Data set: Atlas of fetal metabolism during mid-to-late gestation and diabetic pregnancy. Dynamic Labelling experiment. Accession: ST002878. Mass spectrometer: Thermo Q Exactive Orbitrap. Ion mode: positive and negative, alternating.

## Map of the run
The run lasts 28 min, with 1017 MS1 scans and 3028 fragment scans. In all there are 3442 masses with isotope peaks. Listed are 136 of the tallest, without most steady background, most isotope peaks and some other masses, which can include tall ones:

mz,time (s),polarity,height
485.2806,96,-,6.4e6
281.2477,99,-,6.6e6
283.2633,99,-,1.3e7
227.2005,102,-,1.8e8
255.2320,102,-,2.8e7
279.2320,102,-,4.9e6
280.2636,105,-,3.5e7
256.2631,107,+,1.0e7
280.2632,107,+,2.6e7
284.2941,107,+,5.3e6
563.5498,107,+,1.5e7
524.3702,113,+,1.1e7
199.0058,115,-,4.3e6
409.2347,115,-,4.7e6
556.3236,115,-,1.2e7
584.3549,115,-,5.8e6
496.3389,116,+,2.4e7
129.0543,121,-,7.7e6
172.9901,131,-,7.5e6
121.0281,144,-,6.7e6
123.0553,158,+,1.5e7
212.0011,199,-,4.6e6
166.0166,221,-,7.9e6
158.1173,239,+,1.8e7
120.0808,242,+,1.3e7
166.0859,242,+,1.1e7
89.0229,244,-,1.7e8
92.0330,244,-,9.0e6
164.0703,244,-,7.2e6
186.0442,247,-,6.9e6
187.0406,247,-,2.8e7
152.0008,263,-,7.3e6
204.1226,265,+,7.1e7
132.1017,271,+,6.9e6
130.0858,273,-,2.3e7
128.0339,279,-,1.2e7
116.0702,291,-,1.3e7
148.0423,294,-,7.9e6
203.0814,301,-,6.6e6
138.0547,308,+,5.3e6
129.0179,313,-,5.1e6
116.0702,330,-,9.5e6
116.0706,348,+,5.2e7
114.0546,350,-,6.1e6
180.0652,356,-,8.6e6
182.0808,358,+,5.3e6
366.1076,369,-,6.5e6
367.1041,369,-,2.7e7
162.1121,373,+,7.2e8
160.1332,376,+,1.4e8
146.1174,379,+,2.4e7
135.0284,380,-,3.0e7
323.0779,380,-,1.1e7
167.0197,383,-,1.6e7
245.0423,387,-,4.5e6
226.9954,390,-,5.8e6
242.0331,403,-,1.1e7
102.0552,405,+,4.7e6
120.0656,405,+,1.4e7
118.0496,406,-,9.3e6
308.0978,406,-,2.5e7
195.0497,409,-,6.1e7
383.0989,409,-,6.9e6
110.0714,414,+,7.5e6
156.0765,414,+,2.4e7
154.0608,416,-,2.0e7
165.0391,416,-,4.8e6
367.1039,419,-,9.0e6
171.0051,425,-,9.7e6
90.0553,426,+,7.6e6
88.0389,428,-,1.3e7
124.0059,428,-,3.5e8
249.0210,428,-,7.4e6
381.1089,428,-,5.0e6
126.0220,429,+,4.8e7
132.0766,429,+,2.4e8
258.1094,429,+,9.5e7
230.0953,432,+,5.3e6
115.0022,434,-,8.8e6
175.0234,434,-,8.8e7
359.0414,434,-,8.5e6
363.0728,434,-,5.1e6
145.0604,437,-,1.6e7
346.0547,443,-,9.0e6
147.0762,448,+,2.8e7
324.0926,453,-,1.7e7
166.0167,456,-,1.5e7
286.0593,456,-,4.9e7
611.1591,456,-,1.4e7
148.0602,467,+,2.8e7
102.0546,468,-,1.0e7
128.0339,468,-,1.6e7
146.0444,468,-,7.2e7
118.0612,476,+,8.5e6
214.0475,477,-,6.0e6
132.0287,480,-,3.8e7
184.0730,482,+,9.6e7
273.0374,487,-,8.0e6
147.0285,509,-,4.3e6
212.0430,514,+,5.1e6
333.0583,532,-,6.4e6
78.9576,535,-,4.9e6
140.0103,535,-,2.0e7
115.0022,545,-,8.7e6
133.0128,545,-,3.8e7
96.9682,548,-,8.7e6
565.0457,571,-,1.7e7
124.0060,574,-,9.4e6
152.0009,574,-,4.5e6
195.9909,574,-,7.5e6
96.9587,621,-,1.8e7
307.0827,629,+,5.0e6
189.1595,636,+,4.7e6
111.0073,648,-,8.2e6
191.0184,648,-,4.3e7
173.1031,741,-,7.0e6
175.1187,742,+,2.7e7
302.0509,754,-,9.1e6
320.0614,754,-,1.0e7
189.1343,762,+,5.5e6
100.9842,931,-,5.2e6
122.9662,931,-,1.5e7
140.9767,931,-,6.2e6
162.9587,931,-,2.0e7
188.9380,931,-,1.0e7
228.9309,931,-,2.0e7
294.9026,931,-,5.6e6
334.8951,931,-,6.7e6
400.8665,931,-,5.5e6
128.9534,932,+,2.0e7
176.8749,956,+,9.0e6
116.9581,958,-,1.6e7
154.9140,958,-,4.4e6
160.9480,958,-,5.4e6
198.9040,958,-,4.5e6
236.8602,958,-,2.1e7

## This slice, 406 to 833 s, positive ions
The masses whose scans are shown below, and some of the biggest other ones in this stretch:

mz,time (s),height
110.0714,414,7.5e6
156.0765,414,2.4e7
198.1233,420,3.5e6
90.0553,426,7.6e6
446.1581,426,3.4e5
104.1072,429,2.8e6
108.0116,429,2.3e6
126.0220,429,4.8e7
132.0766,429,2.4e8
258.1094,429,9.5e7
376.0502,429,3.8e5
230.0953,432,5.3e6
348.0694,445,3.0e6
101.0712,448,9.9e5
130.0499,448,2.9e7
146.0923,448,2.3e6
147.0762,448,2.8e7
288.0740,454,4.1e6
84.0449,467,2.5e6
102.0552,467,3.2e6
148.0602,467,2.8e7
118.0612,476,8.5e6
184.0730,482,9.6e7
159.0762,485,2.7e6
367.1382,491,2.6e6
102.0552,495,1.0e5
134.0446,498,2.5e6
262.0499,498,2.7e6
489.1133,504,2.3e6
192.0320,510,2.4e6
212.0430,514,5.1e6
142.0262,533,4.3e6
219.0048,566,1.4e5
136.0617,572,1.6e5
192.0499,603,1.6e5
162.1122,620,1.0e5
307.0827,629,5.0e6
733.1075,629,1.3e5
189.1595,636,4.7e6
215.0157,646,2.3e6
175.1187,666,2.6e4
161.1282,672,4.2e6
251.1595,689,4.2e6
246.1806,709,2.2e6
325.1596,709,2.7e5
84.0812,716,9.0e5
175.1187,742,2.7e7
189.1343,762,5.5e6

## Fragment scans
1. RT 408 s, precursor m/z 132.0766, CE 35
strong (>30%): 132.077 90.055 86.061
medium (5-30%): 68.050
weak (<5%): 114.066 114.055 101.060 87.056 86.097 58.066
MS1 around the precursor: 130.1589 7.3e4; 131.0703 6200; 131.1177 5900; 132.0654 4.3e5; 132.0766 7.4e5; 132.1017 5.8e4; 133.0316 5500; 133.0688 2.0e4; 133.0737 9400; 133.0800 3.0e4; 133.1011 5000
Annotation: C4H9N3O2, seen as [M+H]+. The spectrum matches Creatine, CN(CC(=O)O)C(=N)N (MSI level 2). (Carboxylic acids and derivatives).
Peak assignments: 132.077: C4H10N3O2+ precursor | 114.066: C4H8N3O+ (H2O lost) | 90.055: C3H8NO2+ (CH2N2 lost) | 87.056: C3H7N2O+ (CH3NO lost) | 58.066: C3H8N+ (CH2N2O2 lost)

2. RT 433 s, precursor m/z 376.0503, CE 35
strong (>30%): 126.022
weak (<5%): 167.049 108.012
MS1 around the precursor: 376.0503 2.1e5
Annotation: Candidate ion formulas, none certain: C17H15ClN3O3S+ 0.31. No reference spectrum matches.

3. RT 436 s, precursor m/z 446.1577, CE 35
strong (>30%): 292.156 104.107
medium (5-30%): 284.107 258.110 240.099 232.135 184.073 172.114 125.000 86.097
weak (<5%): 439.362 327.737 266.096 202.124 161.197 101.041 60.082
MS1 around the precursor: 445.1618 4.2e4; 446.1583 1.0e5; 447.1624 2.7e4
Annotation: Precursor loses C6H10O5 to 284.107. Small ions: 104.107 C5H14NO+, 86.097 C5H12N+. Possible markers: 104.107 (choline). No formula scored well. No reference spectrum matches.

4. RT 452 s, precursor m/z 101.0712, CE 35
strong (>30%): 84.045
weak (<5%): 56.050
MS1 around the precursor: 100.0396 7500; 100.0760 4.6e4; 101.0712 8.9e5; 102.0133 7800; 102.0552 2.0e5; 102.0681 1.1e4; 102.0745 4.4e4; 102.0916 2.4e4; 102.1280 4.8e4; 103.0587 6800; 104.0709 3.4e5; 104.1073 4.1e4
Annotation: Composition C4H9N2O+; not identified further.
Peak assignments: 84.045: C4H6NO+ (NH3 lost)

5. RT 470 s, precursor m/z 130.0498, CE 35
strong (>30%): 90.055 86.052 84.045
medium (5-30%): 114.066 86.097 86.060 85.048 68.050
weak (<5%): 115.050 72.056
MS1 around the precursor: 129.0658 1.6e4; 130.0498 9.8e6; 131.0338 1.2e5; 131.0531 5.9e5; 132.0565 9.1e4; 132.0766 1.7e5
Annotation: [M+H-H2O]+ of C5H9NO4, probably glutamic acid, NC(CCC(=O)O)C(=O)O. Class: Carboxylic acids and derivatives. Another ion of the same compound would help confirm this.
Peak assignments: 86.060: C4H8NO+ (CO2 lost) | 84.045: C4H6NO+ (CH2O2 lost) | 68.050: C4H6N+ (CH2O3 lost)

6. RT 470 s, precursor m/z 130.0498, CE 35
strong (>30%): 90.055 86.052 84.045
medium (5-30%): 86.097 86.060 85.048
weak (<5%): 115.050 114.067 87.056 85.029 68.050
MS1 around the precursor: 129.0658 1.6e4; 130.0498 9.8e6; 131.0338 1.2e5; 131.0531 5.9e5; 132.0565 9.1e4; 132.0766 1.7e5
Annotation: [M+H-H2O]+ of C5H9NO4, probably glutamic acid, NC(CCC(=O)O)C(=O)O. Class: Carboxylic acids and derivatives. Another ion of the same compound would help confirm this.
Peak assignments: 86.060: C4H8NO+ (CO2 lost) | 84.045: C4H6NO+ (CH2O2 lost) | 68.050: C4H6N+ (CH2O3 lost)

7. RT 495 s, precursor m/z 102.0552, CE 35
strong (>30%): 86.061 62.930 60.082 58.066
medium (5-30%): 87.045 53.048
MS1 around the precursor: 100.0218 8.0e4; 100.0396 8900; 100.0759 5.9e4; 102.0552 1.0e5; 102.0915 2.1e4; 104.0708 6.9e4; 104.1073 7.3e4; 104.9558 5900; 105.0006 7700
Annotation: Ion formula probably C4H8NO2+.

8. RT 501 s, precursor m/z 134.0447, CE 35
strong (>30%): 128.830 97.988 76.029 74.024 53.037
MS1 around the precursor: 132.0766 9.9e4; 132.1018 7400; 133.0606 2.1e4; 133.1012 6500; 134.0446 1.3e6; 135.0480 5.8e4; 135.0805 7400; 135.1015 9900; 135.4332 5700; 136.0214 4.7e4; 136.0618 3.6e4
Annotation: C4H8NO4+; most likely C4H7NO4 as [M+H]+. No structure assigned. Much of the strong signal is not assigned to this ion.

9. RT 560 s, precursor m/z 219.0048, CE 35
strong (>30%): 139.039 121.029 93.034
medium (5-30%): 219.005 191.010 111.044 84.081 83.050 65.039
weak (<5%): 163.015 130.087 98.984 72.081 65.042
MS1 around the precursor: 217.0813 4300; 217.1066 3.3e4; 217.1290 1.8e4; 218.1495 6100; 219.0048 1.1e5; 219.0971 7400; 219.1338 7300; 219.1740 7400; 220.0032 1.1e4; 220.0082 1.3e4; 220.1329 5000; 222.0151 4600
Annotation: C7H8O6P+; most likely C7H7O6P as [M+H]+. No structure assigned.
Peak assignments: 219.005: C7H8O6P+ precursor | 191.010: C6H8O5P+ (CO lost) | 139.039: C7H7O3+ (HPO3 lost) | 121.029: C7H5O2+ (H3PO4 lost) | 111.044: C6H7O2+ (CHO4P lost) | 98.984: H4O4P+ (C7H4O2 lost) | 93.034: C6H5O+ (CH3O5P lost) | 83.050: C5H7O+ (C2HO5P lost) | 65.039: C5H5+ (C2H3O6P lost)

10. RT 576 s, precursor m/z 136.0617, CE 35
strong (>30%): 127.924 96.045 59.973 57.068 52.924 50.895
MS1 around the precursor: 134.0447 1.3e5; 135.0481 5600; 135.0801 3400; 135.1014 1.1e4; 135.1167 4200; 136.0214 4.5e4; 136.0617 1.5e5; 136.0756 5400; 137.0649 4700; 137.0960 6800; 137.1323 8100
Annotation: Composition C5H6N5+; not identified further. A better scan would help confirm this. Much of the strong signal is not assigned to this ion.

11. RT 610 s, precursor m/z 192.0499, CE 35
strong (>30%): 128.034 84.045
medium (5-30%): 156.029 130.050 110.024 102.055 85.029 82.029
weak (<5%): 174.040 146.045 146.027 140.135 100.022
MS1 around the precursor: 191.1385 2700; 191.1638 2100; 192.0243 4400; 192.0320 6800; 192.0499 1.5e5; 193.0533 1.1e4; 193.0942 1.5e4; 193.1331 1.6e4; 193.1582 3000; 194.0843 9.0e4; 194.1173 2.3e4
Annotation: Tentatively Carboxyglutamic acid, NC(CC(C(=O)O)C(=O)O)C(=O)O (C6H9NO6, [M+H]+). Class: Carboxylic acids and derivatives.
Structure candidates for C6H9NO6 [M+H]+, most likely first: 0.55 Carboxyglutamic acid, NC(CC(C(=O)O)C(=O)O)C(=O)O | 0.45 something else
Peak assignments: 156.029: C6H6NO4+ (2 H2O lost) | 130.050: C5H8NO3+ (CH2O3 lost) | 128.034: C5H6NO3+ (CH2O2 + H2O lost) | 110.024: C5H4NO2+ | 102.055: C4H8NO2+ (C2H2O4 lost) | 85.029: C4H5O2+ (C2H5NO4 lost) | 84.045: C4H6NO+ (C2H4O5 lost) | 82.029: C4H4NO+ (C2H6O5 lost)

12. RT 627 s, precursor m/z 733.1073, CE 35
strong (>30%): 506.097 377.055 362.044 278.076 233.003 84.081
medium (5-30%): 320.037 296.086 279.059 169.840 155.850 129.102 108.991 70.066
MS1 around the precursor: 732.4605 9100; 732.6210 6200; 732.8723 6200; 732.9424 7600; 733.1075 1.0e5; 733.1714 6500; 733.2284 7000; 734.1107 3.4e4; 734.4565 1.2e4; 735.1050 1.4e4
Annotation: Small ions: 84.081 C5H10N+, 70.066 C4H8N+. Possible markers: 84.081 (lysine or pipecolate immonium). No formula scored well. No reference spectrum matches.

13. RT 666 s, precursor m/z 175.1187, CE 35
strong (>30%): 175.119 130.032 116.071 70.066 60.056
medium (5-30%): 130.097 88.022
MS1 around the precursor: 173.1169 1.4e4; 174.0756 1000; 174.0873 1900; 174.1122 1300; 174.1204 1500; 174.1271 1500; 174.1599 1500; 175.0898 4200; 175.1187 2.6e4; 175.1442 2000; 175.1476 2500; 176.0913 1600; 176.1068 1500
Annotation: Tentatively Arginine, NC(N)=NCCCC(N)C(=O)O (C6H14N4O2, [M+H]+). Class: Carboxylic acids and derivatives.
Structure candidates for C6H14N4O2 [M+H]+, most likely first: 0.69 Arginine, NC(N)=NCCCC(N)C(=O)O | 0.31 something else
Peak assignments: 175.119: C6H15N4O2+ precursor | 130.097: C5H12N3O+ (CH3NO lost) | 116.071: C5H10NO2+ (CH5N3 lost) | 70.066: C4H8N+ (C2H7N3O2 lost)

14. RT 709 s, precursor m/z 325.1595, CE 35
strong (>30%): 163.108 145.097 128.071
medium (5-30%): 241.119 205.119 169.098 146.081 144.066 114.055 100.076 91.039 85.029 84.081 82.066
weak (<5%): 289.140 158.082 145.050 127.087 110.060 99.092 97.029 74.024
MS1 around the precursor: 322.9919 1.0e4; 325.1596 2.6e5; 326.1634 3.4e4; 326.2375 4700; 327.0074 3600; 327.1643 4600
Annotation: [M+H]+ of C12H24N2O8; probably 5-(beta-galactosyloxy)-lysine, NCC(CCC(N)C(=O)O)OC1OC(CO)C(O)C(O)C1O or a near isomer. Class: Fatty Acyls.
Peak assignments: 241.119: C11H17N2O4+ | 205.119: C8H17N2O4+ (C4H8O4 lost) | 169.098: C8H13N2O2+ | 163.108: C6H15N2O3+ (C6H10O5 lost) | 158.082: C7H12NO3+ (C5H13NO5 lost) | 146.081: C6H12NO3+ (C6H13NO5 lost) | 145.097: C6H13N2O2+ (C6H12O6 lost) | 144.066: C6H10NO3+ (C6H15NO5 lost) | 128.071: C6H10NO2+ (C6H15NO6 lost) | 127.087: C6H11N2O+ (C6H14O7 lost) | 114.055: C5H8NO2+ | 100.076: C5H10NO+ | 91.039: C3H7O3+ | 85.029: C4H5O2+ | 84.081: C5H10N+ | 82.066: C5H8N+

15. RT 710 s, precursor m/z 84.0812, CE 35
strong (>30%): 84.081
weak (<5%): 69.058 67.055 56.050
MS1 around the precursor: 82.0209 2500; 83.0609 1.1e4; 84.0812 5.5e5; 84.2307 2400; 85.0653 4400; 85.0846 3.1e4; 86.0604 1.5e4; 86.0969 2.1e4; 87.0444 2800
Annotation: C5H10N+; most likely C5H9N as [M+H]+. No structure assigned.
Peak assignments: 84.081: C5H10N+ precursor | 67.055: C5H7+ (NH3 lost) | 56.050: C3H6N+ (C2H4 lost)

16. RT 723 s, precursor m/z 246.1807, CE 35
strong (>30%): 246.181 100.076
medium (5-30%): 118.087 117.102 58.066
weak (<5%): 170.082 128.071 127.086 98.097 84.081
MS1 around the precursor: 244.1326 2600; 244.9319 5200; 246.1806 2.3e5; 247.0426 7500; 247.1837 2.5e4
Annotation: C11H24N3O3+; most likely C11H24N3O3 as [M]+. No structure assigned. Class: Carboxylic acids and derivatives.
Structure candidates for C11H24N3O3 [M]+, most likely first: 0.22 C[N+](C)(C)CC(=O)NCCCCC(N)C(=O)O | 0.12 C[N+](C)(C)CC(=O)NC(CCCCN)C(=O)O (in silico) | 0.66 something else
Peak assignments: 246.181: C11H24N3O3+ precursor | 118.087: C5H12NO2+ (C6H12N2O lost) | 117.102: C5H13N2O+ (C6H11NO2 lost) | 100.076: C5H10NO+ (C6H14N2O2 lost) | 58.066: C3H8N+ (C8H16N2O3 lost)

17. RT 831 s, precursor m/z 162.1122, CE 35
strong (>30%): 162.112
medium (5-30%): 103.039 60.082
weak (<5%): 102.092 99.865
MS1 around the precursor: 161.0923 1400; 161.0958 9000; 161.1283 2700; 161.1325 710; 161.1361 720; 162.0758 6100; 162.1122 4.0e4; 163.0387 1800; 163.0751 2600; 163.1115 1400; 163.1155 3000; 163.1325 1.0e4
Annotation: Composition C7H16NO3+; not identified further.
Peak assignments: 162.112: C7H16NO3+ precursor | 103.039: C4H7O3+ (C3H9N lost) | 102.092: C5H12NO+ (C2H4O2 lost) | 60.082: C3H10N+ (C4H6O3 lost)

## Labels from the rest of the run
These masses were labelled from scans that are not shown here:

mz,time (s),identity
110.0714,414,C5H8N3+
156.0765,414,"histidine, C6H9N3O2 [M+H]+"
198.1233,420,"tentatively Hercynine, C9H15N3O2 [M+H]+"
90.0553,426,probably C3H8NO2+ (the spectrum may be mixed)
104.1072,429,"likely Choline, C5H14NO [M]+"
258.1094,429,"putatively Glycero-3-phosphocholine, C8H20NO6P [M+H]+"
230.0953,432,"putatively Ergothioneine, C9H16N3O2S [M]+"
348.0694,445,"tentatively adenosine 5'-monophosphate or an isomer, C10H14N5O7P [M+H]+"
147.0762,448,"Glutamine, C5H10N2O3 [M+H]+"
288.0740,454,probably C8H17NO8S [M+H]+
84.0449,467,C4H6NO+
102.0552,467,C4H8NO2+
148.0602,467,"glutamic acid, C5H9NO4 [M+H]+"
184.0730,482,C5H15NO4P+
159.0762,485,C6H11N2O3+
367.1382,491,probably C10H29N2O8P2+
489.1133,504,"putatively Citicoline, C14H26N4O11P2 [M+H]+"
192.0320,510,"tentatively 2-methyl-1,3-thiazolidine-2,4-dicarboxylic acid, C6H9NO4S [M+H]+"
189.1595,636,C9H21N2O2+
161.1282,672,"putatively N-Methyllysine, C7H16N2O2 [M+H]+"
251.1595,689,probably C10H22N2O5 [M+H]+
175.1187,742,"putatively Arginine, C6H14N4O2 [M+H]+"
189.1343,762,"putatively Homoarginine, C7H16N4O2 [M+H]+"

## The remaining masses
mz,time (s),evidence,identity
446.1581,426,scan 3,unknown
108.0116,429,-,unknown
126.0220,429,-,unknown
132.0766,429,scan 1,"putatively Creatine, C4H9N3O2 [M+H]+"
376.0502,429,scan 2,unknown
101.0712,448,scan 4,C4H9N2O+
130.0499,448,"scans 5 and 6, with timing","likely glutamic acid, C5H9NO4 [M+H-H2O]+, though it may just be [M+H-NH3]+ of the molecule that gives 147.0762 (Glutamine)"
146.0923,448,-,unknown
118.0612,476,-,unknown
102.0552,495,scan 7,tentatively C4H8NO2+
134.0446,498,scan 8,probably C4H7NO4 [M+H]+ (the spectrum may be mixed)
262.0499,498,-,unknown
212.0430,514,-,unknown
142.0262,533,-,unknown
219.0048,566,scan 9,probably C7H7O6P [M+H]+
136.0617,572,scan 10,probably C5H6N5+ (the spectrum may be mixed)
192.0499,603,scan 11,"tentatively Carboxyglutamic acid, C6H9NO6 [M+H]+"
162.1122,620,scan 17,C7H16NO3+
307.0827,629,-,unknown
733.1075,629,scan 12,unknown
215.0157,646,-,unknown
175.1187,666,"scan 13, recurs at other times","tentatively Arginine, C6H14N4O2 [M+H]+ (perhaps background, or a peak's tail)"
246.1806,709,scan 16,probably C11H24N3O3 [M]+
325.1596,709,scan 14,"likely 5-(beta-galactosyloxy)-lysine or an isomer, C12H24N2O8 [M+H]+"
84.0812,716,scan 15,probably C5H9N [M+H]+